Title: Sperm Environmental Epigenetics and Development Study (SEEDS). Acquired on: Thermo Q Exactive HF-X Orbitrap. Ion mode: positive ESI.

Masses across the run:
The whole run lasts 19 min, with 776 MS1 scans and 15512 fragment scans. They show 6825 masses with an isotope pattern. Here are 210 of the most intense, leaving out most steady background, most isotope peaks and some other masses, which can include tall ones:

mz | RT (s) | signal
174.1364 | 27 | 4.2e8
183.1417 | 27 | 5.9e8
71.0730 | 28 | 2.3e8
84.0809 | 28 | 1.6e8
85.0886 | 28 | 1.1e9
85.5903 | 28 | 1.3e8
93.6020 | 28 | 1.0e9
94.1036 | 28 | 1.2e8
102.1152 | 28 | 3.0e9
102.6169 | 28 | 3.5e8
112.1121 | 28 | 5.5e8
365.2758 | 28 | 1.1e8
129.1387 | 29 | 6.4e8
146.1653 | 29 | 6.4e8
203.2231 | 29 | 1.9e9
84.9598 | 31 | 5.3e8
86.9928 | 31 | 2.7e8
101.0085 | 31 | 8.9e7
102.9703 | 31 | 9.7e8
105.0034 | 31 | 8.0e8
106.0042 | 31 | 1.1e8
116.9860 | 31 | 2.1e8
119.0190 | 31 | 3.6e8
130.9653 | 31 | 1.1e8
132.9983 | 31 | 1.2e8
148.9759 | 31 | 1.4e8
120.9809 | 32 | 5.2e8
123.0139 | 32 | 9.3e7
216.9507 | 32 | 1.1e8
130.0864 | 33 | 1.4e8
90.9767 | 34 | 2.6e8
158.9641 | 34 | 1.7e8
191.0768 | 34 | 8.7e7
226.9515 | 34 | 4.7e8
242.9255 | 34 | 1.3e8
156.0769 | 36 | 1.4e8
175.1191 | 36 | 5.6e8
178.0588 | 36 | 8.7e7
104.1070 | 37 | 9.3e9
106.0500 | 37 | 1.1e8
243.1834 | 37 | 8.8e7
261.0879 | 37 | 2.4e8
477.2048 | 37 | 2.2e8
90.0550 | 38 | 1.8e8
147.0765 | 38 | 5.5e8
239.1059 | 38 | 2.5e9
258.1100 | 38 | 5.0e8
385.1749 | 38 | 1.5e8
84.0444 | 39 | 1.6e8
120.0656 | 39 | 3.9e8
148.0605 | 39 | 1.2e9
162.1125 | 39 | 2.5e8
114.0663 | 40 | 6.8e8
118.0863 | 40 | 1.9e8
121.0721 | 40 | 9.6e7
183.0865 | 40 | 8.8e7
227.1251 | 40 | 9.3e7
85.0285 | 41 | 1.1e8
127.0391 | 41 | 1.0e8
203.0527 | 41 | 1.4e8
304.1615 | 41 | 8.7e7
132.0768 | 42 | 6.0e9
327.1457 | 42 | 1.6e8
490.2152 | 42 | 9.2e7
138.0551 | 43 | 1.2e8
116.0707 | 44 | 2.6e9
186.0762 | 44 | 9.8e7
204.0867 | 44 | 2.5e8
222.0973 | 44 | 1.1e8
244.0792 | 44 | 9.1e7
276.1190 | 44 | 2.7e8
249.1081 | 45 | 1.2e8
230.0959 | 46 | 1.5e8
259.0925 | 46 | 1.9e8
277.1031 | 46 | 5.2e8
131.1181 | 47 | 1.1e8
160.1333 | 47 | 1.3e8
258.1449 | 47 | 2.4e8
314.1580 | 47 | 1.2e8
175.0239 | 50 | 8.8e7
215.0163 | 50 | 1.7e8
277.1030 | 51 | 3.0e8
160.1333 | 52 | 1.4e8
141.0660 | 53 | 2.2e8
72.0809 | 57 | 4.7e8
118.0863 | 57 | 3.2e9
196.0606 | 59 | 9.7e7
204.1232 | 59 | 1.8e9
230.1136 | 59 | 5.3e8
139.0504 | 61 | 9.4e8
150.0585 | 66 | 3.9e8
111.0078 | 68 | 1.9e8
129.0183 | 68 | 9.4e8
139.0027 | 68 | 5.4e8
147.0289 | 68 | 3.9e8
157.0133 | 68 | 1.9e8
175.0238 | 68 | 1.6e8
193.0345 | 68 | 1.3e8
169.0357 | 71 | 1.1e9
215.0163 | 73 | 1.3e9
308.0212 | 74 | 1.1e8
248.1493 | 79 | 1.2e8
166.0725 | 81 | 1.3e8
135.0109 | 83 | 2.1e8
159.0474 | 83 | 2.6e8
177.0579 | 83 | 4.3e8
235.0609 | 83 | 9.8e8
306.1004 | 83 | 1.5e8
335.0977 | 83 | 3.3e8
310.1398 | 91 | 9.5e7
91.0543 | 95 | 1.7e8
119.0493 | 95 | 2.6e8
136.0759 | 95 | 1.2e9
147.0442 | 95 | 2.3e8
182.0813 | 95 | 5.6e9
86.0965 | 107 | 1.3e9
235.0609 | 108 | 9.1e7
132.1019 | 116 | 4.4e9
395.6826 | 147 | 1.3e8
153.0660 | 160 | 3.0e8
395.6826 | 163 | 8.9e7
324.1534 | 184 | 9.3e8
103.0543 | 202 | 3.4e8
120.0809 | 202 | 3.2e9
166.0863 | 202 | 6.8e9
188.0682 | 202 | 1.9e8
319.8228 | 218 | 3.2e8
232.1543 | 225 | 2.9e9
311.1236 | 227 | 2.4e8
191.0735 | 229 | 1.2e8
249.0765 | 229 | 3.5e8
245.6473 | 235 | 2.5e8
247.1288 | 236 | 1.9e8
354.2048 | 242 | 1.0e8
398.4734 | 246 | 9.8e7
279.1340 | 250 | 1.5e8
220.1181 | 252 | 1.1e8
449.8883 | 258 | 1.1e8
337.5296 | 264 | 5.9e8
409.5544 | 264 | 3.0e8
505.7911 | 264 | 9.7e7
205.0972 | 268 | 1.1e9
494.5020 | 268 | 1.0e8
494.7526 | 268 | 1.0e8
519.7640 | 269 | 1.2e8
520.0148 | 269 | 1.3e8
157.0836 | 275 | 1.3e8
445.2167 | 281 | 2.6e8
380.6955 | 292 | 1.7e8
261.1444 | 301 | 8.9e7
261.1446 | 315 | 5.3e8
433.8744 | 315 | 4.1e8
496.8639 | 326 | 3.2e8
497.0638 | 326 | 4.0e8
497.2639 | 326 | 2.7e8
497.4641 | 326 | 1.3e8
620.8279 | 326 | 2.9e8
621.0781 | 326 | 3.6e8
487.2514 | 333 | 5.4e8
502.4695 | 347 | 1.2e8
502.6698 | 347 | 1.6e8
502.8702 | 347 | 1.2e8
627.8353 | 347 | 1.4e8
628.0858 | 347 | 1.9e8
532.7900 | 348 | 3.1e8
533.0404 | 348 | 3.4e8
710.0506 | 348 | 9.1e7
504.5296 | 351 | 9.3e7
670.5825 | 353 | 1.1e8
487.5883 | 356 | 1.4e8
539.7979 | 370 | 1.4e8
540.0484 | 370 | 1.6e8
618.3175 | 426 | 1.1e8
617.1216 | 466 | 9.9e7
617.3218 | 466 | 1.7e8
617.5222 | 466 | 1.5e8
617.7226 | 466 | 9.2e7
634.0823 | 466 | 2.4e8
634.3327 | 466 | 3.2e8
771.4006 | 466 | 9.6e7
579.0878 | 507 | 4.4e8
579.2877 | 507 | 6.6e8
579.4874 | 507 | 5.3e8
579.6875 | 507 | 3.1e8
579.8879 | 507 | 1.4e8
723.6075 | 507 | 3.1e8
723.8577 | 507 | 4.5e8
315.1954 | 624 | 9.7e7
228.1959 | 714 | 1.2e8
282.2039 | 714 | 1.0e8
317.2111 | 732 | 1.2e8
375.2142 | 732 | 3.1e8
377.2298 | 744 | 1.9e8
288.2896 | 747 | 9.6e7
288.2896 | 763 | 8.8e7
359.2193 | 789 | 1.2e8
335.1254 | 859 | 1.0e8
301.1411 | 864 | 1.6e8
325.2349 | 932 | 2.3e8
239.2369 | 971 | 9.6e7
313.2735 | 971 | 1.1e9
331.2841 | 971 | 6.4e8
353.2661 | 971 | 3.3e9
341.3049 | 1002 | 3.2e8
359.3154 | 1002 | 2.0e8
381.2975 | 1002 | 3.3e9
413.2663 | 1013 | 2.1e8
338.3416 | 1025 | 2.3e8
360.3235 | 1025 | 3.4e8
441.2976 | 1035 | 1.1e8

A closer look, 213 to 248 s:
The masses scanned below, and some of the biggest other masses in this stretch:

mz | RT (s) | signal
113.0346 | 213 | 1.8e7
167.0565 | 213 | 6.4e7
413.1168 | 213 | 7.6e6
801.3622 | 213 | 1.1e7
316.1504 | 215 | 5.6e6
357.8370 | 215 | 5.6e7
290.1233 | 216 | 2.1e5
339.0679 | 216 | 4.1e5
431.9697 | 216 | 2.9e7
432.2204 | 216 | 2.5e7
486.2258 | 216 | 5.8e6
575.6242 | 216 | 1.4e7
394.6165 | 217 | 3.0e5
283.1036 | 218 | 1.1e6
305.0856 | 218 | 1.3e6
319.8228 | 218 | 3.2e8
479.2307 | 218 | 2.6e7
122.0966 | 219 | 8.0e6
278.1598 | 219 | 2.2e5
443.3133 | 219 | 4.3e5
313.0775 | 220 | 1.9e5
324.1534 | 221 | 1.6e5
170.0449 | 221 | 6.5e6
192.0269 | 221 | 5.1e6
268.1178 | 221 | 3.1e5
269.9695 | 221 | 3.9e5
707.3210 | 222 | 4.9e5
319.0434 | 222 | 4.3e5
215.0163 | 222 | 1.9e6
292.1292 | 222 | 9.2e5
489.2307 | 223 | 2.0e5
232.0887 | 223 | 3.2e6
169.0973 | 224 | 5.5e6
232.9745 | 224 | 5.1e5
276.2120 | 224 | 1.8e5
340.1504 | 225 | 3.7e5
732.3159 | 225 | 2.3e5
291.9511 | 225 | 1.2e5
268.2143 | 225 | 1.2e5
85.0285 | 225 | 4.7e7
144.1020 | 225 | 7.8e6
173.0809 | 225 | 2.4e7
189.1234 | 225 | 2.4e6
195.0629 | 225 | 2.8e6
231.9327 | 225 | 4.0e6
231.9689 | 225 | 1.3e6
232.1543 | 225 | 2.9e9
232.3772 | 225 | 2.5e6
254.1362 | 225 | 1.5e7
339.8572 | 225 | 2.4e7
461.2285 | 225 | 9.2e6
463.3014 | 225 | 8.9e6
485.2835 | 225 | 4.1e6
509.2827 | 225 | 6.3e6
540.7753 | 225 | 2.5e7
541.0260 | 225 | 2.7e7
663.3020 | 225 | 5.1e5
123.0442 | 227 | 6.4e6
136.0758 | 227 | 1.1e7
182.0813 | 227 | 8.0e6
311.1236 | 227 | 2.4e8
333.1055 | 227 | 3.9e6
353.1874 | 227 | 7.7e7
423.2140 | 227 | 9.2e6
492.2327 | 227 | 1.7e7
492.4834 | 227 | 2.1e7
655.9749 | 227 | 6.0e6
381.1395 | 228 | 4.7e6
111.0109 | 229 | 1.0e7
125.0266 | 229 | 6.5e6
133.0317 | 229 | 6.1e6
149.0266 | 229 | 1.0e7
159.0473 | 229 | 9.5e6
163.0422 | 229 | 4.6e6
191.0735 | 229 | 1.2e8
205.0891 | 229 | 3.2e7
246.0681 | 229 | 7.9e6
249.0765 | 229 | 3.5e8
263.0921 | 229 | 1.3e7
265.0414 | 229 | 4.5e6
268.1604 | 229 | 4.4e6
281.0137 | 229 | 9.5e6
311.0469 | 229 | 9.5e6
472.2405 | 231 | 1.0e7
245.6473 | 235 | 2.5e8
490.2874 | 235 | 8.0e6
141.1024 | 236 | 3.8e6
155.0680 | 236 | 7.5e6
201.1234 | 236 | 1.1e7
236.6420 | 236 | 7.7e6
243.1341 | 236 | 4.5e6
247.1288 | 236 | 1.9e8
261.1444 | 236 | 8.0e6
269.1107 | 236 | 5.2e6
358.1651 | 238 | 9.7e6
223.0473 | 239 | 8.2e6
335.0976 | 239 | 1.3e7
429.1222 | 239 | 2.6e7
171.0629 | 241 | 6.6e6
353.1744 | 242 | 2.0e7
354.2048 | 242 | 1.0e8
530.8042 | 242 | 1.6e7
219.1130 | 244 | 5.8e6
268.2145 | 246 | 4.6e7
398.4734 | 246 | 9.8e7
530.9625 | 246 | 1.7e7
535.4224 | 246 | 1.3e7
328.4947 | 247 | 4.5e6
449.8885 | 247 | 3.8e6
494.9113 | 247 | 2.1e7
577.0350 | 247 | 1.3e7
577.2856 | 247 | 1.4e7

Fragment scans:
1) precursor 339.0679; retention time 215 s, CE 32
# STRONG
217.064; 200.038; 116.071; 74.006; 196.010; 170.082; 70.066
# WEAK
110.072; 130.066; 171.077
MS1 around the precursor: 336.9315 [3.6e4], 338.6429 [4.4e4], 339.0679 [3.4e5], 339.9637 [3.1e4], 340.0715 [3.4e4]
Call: Likely formula C11H18N2O6S2 ([M+H]+, ion C11H19N2O6S2+). Confidence 0.99. Class: Carboxylic acids and derivatives.
Peak assignments:
70.066 C4H8N+
74.006 C2H4NS+
116.071 C5H10NO2+
130.066 C9H8N+
170.082 C8H12NO3+ loss of C3H7NO3S2
171.077 C7H11N2O3+ loss of C4H8O3S2
196.010 C5H10NO3S2+ loss of C6H9NO3
200.038 C8H10NO3S+ loss of C3H9NO3S
217.064 C8H13N2O3S+ loss of C3H6O3S
Structure candidates for C11H18N2O6S2 [M+H]+, most likely first:
NC(CSSCC(O)C(=O)O)C(=O)N1CCCC1C(=O)O (in silico), p=16%
none of these, p=84%

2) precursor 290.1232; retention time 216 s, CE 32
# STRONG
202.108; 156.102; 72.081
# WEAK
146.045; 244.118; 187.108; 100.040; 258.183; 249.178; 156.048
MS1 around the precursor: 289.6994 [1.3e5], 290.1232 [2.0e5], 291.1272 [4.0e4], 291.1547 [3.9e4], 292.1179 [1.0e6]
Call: Likely formula C12H19NO7 ([M+H]+, ion C12H20NO7+). Confidence 0.83. Class: Carboxylic acids and derivatives.
Peak assignments:
72.081 C4H10N+
100.040 C4H6NO2+ loss of C8H14O5
146.045 C5H8NO4+ loss of C7H12O3
156.102 C8H14NO2+ loss of C4H6O5
202.108 C9H16NO4+ loss of C3H4O3
244.118 C11H18NO5+ loss of CH2O2

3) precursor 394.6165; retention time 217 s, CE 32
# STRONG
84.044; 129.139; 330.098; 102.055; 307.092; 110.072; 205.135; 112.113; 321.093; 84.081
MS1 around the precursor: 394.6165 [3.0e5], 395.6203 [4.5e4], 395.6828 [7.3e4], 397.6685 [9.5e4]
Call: Low-mass fragments fit 102.055 C4H8NO2+, 84.044 C4H6NO+. Often a marker: 84.044 (glutamate or glutamine fragment); isomers are possible.

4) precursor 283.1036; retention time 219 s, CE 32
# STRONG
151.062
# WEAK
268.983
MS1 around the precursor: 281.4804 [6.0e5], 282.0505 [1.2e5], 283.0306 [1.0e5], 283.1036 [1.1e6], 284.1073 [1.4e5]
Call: Likely formula C11H14N4O5 ([M+H]+, ion C11H15N4O5+). Confidence 0.72.
Peak assignments:
151.062 C6H7N4O+ loss of C5H8O4

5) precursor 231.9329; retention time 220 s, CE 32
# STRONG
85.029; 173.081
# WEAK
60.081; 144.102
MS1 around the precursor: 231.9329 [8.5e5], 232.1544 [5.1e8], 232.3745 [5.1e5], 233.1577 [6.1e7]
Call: No annotation. The spectrum may be mixed.

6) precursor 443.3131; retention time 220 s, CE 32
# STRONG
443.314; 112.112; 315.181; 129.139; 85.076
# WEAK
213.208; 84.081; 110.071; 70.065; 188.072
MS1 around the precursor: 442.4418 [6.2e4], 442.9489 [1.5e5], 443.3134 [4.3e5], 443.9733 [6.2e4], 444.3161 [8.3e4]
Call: Low-mass fragments fit 129.139 C7H17N2+, 112.112 C7H14N+, 110.071 C5H8N3+, 85.076 C4H9N2+, 84.081 C5H10N+, 70.065 C4H8N+. Often a marker: 110.071 (histidine immonium), 84.081 (lysine or pipecolate immonium), 70.065 (proline immonium); isomers are possible. Ranked ion formulas (unconfirmed): C24H39N6O2+, score 0.40.

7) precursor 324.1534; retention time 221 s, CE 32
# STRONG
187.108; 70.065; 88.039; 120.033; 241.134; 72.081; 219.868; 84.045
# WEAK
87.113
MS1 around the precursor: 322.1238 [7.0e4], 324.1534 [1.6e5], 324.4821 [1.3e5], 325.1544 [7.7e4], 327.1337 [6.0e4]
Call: Low-mass fragments fit 88.039 C3H6NO2+, 84.045 C4H6NO+, 72.081 C4H10N+, 70.065 C4H8N+. Often a marker: 84.045 (glutamate or glutamine fragment), 70.065 (proline immonium); isomers are possible.

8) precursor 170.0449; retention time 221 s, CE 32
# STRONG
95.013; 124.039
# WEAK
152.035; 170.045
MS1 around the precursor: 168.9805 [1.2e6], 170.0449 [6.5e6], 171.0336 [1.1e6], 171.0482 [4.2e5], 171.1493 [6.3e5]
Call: C7H7NO4, seen as [M+H]+; assigned to N-(2-furoyl)glycine, O=C(O)CNC(=O)c1ccco1. Confidence 0.96.
Peak assignments:
95.013 C5H3O2+ loss of C2H5NO2
124.039 C6H6NO2+ loss of CH2O2
152.035 C7H6NO3+ loss of H2O
170.045 C7H8NO4+ precursor
Structure candidates for C7H7NO4 [M+H]+, most likely first:
N-(2-furoyl)glycine, O=C(O)CNC(=O)c1ccco1, p=96%
none of these, p=4%

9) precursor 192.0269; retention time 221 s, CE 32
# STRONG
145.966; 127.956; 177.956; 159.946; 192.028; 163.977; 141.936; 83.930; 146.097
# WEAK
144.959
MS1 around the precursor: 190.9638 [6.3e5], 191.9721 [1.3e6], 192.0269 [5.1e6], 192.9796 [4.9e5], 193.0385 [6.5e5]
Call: Comes out with scan 8, and the two masses fit one molecule, C7H7NO4, as [M+H]+ there and [M+Na]+ here. That would make the ion C7H7NNaO4+.

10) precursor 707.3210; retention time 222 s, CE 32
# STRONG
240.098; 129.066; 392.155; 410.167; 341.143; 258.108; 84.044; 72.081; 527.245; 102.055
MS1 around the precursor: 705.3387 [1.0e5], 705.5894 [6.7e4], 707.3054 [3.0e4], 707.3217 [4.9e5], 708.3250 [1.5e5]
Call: Likely formula C27H46N8O14 ([M+H]+, ion C27H47N8O14+). Confidence 0.94. Class: Polypeptides.
Peak assignments:
72.081 C4H10N+
84.044 C4H6NO+
102.055 C4H8NO2+
129.066 C5H9N2O2+
240.098 C10H14N3O4+
258.108 C10H16N3O5+
341.143 C9H21N6O8+
392.155 C16H26NO10+

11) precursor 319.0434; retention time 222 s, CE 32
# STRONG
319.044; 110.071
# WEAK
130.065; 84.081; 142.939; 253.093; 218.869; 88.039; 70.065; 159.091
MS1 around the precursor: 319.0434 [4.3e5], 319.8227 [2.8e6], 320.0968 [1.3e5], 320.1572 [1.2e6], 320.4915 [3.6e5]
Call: Low-mass fragments fit 110.071 C5H8N3+, 84.081 C5H10N+, 70.065 C4H8N+. Often a marker: 110.071 (histidine immonium), 84.081 (lysine or pipecolate immonium), 70.065 (proline immonium); isomers are possible.

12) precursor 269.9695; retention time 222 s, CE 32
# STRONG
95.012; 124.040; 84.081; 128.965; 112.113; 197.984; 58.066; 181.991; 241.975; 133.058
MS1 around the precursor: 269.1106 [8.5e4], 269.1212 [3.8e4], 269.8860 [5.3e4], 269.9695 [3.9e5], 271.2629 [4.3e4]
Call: Precursor loses CO to 241.975.

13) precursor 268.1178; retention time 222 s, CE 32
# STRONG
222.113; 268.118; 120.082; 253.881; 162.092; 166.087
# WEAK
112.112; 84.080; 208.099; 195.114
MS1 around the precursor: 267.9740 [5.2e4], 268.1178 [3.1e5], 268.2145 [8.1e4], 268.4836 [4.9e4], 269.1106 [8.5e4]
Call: Best ion formula, uncertain: C13H18NO5+. Confidence 0.65. Class: Carboxylic acids and derivatives.
Peak assignments:
84.080 C5H10N+ loss of C8H8O5
112.112 C7H14N+ loss of C6H4O5
120.082 C8H10N+ loss of C5H8O5
162.092 C10H12NO+ loss of C3H6O4
166.087 C9H12NO2+ loss of C4H6O3
222.113 C12H16NO3+ loss of CH2O2
268.118 C13H18NO5+ precursor
Structure candidates for C13H17NO5 [M+H]+, most likely first:
O=C(CC(O)CO)NC(Cc1ccccc1)C(=O)O (in silico), p=12%
none of these, p=88%

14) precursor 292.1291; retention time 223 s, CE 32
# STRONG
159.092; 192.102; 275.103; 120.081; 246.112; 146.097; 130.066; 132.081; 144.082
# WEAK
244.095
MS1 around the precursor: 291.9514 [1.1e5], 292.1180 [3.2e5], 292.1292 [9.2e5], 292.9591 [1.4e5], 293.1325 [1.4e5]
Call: [M+H]+ of C14H17N3O4; a weak lead is Trp-Ser, NC(Cc1c[nH]c2ccccc12)C(=O)NC(CO)C(=O)O or something close to it. Confidence 0.65.
Peak assignments:
120.081 C8H10N+ loss of C6H8N2O4
130.066 C9H8N+ loss of C5H10N2O4
132.081 C9H10N+ loss of C5H8N2O4
144.082 C10H10N+ loss of C4H8N2O4
146.097 C10H12N+ loss of C4H6N2O4
159.092 C10H11N2+ loss of C4H7NO4
192.102 C11H14NO2+ loss of C3H4N2O2
275.103 C14H15N2O4+ loss of NH3

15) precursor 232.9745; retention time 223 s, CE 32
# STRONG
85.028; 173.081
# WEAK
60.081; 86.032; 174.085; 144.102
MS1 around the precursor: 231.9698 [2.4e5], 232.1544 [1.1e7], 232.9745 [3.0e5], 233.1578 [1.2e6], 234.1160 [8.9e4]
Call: Ranked ion formulas (unconfirmed): C7H5O7S+, score 0.24. The spectrum may be mixed.

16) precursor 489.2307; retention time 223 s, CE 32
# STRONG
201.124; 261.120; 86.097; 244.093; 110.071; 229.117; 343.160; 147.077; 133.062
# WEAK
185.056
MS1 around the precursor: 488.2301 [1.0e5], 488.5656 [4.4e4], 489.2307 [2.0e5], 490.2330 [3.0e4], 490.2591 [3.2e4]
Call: Likely formula C19H32N6O9 ([M+H]+, ion C19H33N6O9+). Confidence 0.99.
Peak assignments:
86.097 C5H12N+
110.071 C5H8N3+
147.077 C5H11N2O3+
185.056 C7H9N2O4+
201.124 C9H17N2O3+
229.117 C8H15N5O3+•
244.093 C9H14N3O5+
261.120 C9H17N4O5+

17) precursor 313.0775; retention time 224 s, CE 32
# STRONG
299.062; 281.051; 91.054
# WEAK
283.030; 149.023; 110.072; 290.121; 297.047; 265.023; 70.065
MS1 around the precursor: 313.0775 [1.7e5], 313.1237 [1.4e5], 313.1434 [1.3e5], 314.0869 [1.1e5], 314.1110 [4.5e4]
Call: Low-mass fragments fit 91.054 C7H7+, 70.065 C4H8N+. Often a marker: 91.054 (benzyl or tropylium); isomers are possible. The spectrum may be mixed.

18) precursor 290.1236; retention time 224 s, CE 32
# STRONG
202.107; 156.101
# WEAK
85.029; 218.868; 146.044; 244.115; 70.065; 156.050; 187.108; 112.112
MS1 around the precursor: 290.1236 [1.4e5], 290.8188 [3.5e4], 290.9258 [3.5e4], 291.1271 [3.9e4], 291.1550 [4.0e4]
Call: Likely formula C12H19NO7 ([M+H]+, ion C12H20NO7+). Confidence 0.84.
Peak assignments:
70.065 C4H8N+
85.029 C4H5O2+
112.112 C7H14N+ loss of C5H6O7
146.044 C5H8NO4+ loss of C7H12O3
156.050 C3H10NO6+ loss of C9H10O
156.101 C8H14NO2+ loss of C4H6O5
202.107 C9H16NO4+ loss of C3H4O3

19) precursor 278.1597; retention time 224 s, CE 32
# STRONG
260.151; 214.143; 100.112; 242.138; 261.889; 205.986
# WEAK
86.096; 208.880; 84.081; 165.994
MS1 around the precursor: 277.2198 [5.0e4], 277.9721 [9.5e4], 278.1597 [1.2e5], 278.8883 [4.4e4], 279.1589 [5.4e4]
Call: Ion formula C12H24NO6+; adduct and structure open. This scan alone may not settle the call. The spectrum may be mixed.

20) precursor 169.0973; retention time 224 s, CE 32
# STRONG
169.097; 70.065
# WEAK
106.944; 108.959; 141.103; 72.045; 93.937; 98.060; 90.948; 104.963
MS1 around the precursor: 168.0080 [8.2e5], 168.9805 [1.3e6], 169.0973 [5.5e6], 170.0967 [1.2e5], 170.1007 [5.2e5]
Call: Tentatively Cyclo(-Ala-Pro), CC1N=C(O)C2CCCN2C1=O (C8H12N2O2, [M+H]+). Confidence 0.55.
Peak assignments:
70.065 C4H8N+ loss of C4H5NO2
72.045 C3H6NO+ loss of C5H7NO
98.060 C5H8NO+ loss of C3H5NO
141.103 C7H13N2O+ loss of CO
169.097 C8H13N2O2+ precursor
Structure candidates for C8H12N2O2 [M+H]+, most likely first:
Cyclo(-Ala-Pro), CC1N=C(O)C2CCCN2C1=O, p=55%
none of these, p=45%

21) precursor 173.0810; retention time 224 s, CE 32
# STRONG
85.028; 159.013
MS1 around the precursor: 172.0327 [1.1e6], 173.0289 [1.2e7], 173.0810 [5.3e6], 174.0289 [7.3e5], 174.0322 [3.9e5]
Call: Ion formula C8H13O4+; adduct and structure open. Possibly formed in the source. Confidence 0.94.
Peak assignments:
85.028 C4H5O2+ loss of C4H8O2

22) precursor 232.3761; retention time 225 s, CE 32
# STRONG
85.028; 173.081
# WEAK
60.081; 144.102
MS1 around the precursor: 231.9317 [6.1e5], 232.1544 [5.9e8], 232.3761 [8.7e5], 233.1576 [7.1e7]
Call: No annotation. The spectrum may be mixed.

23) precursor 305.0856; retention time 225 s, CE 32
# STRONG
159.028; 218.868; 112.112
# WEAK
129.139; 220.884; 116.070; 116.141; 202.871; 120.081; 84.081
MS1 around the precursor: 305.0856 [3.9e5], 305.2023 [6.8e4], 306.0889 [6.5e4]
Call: Elutes with scan 4, and the two masses fit one molecule, C11H14N4O5, as [M+H]+ there and [M+Na]+ here. The ion is then C11H14N4NaO5+.
Peak assignments:
84.081 C5H10N+
116.070 C5H10NO2+ loss of C6H4N3NaO3
120.081 C8H10N+ loss of C3H4N3NaO5
159.028 C5H4N4NaO+ loss of C6H10O4

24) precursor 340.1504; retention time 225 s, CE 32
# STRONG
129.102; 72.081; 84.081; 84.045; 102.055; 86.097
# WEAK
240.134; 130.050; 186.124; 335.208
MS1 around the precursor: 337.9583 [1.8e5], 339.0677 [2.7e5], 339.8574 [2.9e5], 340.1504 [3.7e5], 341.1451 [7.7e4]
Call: Likely formula C15H21N3O6 ([M+H]+, ion C15H22N3O6+). Confidence 0.98. Class: Polypeptides.
Peak assignments:
72.081 C4H10N+
84.045 C4H6NO+
84.081 C5H10N+
86.097 C5H12N+
102.055 C4H8NO2+
129.102 C6H13N2O+
130.050 C5H8NO3+
186.124 C8H16N3O2+ loss of C7H6O4
240.134 C11H18N3O3+ loss of C4H4O3
Structure candidates for C15H21N3O6 [M+H]+, most likely first:
Ser-Phe-Ser, NC(CO)C(=O)NC(Cc1ccccc1)C(=O)NC(CO)C(=O)O, p=10%
Phe-Ser-Ser, NC(Cc1ccccc1)C(=O)NC(CO)C(=O)NC(CO)C(=O)O, p=4%
none of these, p=86%

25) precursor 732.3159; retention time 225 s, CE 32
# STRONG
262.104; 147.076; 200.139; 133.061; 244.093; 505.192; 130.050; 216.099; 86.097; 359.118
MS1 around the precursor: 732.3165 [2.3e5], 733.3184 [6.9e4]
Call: Low-mass fragments fit 147.076 C5H11N2O3+, 130.050 C5H8NO3+, 86.097 C5H12N+. Often a marker: 86.097 (leucine or isoleucine immonium); isomers are possible.

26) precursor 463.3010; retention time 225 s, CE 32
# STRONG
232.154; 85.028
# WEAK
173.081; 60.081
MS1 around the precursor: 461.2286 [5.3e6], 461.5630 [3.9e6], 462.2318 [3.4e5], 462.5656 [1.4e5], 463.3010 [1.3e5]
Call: Ion formula C22H43N2O8+; adduct and structure open. Confidence 0.97.
Peak assignments:
85.028 C4H5O2+
173.081 C8H13O4+
232.154 C11H22NO4+

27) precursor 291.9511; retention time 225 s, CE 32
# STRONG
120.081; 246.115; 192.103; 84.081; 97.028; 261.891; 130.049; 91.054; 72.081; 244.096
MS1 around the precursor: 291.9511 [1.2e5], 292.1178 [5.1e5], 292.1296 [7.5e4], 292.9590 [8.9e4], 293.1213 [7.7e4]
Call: Low-mass fragments fit 91.054 C7H7+, 84.081 C5H10N+, 72.081 C4H10N+. Often a marker: 91.054 (benzyl or tropylium), 84.081 (lysine or pipecolate immonium); isomers are possible. The spectrum may be mixed.

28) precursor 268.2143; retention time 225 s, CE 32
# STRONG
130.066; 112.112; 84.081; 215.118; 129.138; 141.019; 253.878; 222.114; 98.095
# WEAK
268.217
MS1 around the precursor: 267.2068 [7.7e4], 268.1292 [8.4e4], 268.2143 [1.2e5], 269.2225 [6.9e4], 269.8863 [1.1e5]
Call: No confident match or formula.

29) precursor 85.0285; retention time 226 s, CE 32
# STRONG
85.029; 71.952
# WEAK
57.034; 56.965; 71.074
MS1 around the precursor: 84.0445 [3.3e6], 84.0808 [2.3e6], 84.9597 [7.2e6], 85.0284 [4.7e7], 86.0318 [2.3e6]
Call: Best ion formula, uncertain: C4H5O2+. Another ion of the same compound would help confirm this.

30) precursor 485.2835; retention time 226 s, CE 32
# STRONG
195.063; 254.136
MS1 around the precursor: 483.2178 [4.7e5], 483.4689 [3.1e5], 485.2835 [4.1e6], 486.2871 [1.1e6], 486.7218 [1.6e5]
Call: Ion formula C22H42N2NaO8+; adduct and structure open. Confidence 0.97.
Peak assignments:
195.063 C8H12NaO4+
254.136 C11H21NNaO4+

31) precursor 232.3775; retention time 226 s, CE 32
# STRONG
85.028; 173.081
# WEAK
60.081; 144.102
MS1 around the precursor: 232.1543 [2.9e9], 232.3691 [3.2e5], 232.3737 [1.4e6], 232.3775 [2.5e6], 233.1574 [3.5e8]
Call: No confident match or formula. The spectrum may be mixed.

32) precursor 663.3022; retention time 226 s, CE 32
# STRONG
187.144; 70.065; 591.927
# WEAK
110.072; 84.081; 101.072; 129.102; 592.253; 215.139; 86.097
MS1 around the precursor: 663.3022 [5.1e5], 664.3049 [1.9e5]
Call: Low-mass fragments fit 129.102 C6H13N2O+, 110.072 C5H8N3+, 86.097 C5H12N+, 84.081 C5H10N+, 70.065 C4H8N+. Often a marker: 110.072 (histidine immonium), 84.081 (lysine or pipecolate immonium), 70.065 (proline immonium); isomers are possible.

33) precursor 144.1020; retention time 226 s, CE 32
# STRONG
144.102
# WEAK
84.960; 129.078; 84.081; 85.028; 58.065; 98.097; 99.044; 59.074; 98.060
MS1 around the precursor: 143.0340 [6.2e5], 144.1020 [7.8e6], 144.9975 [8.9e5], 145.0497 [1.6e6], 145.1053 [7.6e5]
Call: Ion formula C7H14NO2+; adduct and structure open. Confidence 0.96.
Peak assignments:
58.065 C3H8N+ loss of C4H6O2
84.081 C5H10N+ loss of C2H4O2
85.028 C4H5O2+ loss of C3H9N
98.060 C5H8NO+ loss of C2H6O
98.097 C6H12N+ loss of CH2O2
99.044 C5H7O2+ loss of C2H7N
144.102 C7H14NO2+ precursor

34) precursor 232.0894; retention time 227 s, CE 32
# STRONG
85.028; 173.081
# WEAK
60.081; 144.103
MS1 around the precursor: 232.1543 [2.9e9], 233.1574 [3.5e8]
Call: Not annotated. The spectrum may be mixed.

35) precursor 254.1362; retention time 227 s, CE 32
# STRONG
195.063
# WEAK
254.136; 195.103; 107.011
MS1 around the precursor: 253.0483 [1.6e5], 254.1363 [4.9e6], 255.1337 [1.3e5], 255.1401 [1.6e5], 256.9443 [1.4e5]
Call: Tentatively the lipid CAR 4:0 (C11H21NO4, [M+Na]+). Confidence 0.51.
Peak assignments:
107.011 C4H4NaO2+ loss of C7H17NO2
195.063 C8H12NaO4+ loss of C3H9N
254.136 C11H21NNaO4+ precursor

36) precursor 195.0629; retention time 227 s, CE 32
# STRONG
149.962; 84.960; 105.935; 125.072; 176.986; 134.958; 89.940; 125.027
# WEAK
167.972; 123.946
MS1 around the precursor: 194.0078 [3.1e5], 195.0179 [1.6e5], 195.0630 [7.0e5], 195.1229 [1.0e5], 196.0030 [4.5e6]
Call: Comes out with scan 35, which has this ion among its fragments, so it may be a piece formed before the scan. Without that clue: Likely inorganic or metal-containing ion. This scan alone may not settle the call. Confidence 0.78.

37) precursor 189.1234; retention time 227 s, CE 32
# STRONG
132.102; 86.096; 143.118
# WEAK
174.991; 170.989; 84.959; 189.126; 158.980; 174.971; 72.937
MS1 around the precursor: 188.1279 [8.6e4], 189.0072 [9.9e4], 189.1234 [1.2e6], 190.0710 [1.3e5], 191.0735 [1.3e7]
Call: Likely formula C8H16N2O3 ([M+H]+, ion C8H17N2O3+). This spectrum alone may not be enough to confirm it. Confidence 0.70.
Peak assignments:
86.096 C5H12N+ loss of C3H5NO3
132.102 C6H14NO2+ loss of C2H3NO
143.118 C7H15N2O+ loss of CH2O2
Structure candidates for C8H16N2O3 [M+H]+, most likely first:
Gly-Leu, CC(C)CC(NC(=O)CN)C(=O)O, p=26%
none of these, p=74%

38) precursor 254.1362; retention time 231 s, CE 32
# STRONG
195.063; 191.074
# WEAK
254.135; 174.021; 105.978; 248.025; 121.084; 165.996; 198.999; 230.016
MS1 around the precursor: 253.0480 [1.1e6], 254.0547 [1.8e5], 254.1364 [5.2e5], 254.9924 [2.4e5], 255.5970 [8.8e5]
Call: Tentatively the lipid CAR 4:0 (C11H21NO4, [M+Na]+). This scan alone may not settle the call. Confidence 0.62.
Peak assignments:
195.063 C8H12NaO4+ loss of C3H9N
254.135 C11H21NNaO4+ precursor

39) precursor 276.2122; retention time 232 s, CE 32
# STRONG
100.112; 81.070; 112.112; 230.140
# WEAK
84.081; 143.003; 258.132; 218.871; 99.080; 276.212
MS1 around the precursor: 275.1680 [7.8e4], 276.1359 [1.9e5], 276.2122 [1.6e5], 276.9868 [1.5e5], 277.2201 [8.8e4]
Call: Low-mass fragments fit 112.112 C7H14N+, 100.112 C6H14N+, 99.080 C6H11O+, 84.081 C5H10N+. Often a marker: 84.081 (lysine or pipecolate immonium); isomers are possible. The spectrum may be mixed.

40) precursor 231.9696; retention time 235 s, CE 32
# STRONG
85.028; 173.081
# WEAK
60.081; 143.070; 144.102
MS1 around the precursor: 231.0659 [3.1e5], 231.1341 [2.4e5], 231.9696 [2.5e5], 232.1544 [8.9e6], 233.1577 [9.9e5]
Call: Likely inorganic or metal-containing ion. This scan alone may not settle the call. Confidence 0.78. The spectrum may be mixed.

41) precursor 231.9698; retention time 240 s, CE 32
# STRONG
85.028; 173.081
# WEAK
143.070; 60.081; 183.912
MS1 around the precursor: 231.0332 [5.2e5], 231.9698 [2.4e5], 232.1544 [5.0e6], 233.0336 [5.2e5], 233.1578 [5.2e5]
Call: Likely inorganic or metal-containing ion. This scan alone may not settle the call. Confidence 0.78. The spectrum may be mixed.

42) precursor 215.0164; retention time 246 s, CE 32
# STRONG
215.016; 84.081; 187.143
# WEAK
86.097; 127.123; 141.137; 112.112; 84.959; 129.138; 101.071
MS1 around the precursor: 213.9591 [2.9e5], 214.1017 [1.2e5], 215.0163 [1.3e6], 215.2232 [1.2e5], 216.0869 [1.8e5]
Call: Unassigned.

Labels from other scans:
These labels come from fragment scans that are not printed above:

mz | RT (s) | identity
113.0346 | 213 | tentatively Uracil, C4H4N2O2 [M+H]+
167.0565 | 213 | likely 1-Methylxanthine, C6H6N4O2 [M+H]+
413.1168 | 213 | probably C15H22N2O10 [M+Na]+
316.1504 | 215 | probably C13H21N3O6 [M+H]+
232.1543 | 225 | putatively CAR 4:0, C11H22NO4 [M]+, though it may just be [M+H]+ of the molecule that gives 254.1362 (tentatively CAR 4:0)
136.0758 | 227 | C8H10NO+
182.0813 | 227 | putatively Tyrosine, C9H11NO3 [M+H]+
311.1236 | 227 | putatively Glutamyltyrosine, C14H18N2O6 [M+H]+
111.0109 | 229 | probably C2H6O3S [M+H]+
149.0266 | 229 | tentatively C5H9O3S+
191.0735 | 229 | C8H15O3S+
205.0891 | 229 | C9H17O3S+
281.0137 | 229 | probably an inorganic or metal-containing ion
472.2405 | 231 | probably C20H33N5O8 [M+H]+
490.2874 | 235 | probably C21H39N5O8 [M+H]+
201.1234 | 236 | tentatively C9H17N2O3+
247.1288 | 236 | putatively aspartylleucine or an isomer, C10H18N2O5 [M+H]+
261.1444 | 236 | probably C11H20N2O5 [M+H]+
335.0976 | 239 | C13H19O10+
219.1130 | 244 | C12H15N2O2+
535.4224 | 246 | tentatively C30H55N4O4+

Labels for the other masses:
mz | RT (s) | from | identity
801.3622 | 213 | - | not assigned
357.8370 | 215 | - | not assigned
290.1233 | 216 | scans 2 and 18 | probably C12H19NO7 [M+H]+
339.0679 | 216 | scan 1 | probably C11H18N2O6S2 [M+H]+
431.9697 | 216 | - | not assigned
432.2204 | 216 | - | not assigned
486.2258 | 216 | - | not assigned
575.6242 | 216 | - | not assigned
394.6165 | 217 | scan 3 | not assigned
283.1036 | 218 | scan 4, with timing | probably [M+H]+ of the molecule that gives 305.0856 (C11H14N4O5)
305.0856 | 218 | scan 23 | probably C11H14N4O5 [M+Na]+
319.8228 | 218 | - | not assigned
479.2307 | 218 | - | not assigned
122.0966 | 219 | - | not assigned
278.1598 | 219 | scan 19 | probably C12H24NO6+ (the spectrum may be mixed)
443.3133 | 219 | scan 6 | not assigned
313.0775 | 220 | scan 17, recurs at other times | not assigned (perhaps background, or a peak's tail)
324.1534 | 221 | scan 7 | not assigned
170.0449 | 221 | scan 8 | N-(2-furoyl)glycine, C7H7NO4 [M+H]+
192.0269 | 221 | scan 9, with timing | probably [M+Na]+ of the molecule that gives 170.0449 (N-(2-furoyl)glycine)
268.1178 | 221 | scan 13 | tentatively C13H18NO5+
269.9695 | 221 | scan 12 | not assigned
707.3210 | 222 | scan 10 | probably C27H46N8O14 [M+H]+
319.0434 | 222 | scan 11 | not assigned
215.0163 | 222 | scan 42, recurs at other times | not assigned (perhaps background, or a peak's tail)
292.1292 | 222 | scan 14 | tentatively Trp-Ser or an isomer, C14H17N3O4 [M+H]+
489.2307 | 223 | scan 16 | probably C19H32N6O9 [M+H]+
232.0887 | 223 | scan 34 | not assigned
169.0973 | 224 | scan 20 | tentatively Cyclo(-Ala-Pro), C8H12N2O2 [M+H]+
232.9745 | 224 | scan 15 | not assigned
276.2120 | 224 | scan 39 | not assigned
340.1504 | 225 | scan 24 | probably C15H21N3O6 [M+H]+
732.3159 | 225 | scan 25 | not assigned
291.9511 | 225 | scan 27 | not assigned
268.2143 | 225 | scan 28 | not assigned
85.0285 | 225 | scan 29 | tentatively C4H5O2+
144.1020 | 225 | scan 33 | C7H14NO2+
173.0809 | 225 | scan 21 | C8H13O4+
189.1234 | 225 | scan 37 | probably C8H16N2O3 [M+H]+
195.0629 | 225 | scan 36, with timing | probably an in-source fragment of the molecule that gives 254.1362 (tentatively CAR 4:0)
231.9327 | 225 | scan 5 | not assigned
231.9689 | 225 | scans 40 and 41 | probably an inorganic or metal-containing ion
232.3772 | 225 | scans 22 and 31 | not assigned
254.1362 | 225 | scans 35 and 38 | tentatively CAR 4:0, C11H21NO4 [M+Na]+
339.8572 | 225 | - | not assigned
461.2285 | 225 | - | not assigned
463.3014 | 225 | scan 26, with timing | probably [2M+H]+ of the molecule that gives 254.1362 (tentatively CAR 4:0)
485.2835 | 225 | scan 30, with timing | probably [2M+Na]+ of the molecule that gives 254.1362 (tentatively CAR 4:0)
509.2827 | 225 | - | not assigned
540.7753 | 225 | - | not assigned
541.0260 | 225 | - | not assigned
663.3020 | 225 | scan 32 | not assigned
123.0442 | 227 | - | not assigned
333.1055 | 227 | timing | probably [M+Na]+ of the molecule that gives 311.1236 (putatively Glutamyltyrosine)
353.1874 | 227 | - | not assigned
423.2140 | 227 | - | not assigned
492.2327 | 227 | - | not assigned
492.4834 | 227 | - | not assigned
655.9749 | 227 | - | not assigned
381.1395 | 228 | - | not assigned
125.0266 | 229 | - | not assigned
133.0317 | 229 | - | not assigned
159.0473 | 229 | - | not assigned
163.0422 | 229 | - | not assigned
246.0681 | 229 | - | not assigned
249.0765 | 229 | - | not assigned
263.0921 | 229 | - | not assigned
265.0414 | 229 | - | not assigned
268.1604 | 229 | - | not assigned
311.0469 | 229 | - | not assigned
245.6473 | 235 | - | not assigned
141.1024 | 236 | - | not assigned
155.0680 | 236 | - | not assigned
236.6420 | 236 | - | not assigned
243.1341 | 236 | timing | probably [M+H-H2O]+ of the molecule that gives 261.1444 (C11H20N2O5)
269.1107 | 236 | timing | probably [M+Na]+ of the molecule that gives 247.1288 (putatively aspartylleucine or an isomer)
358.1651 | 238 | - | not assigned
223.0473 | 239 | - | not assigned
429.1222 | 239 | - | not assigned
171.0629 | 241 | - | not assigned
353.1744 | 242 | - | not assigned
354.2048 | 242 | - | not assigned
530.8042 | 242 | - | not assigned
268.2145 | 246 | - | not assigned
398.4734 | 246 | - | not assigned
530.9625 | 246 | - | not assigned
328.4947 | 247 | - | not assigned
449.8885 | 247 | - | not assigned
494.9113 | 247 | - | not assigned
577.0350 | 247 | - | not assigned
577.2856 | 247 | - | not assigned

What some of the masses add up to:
- At 218 s, 2 masses probably come from one molecule, C11H14N4O5: 305.0856 [M+Na]+ and 283.1036 [M+H]+.
- At 221 s, 2 masses probably come from one molecule, N-(2-furoyl)glycine (C7H7NO4): 170.0449 [M+H]+ and 192.0269 [M+Na]+.
- At 225 s, 4 masses probably come from one molecule, tentatively CAR 4:0 (C11H21NO4): 254.1362 [M+Na]+, 463.3014 [2M+H]+, 485.2835 [2M+Na]+ and 195.0629 fragment.
- At 227 s, 2 masses probably come from one molecule, putatively Glutamyltyrosine (C14H18N2O6): 311.1236 [M+H]+ and 333.1055 [M+Na]+.
- At 236 s, 2 masses probably come from one molecule, putatively aspartylleucine or an isomer (C10H18N2O5): 247.1288 [M+H]+ and 269.1107 [M+Na]+.
- At 236 s, 2 masses probably come from one molecule, C11H20N2O5: 261.1444 [M+H]+ and 243.1341 [M+H-H2O]+.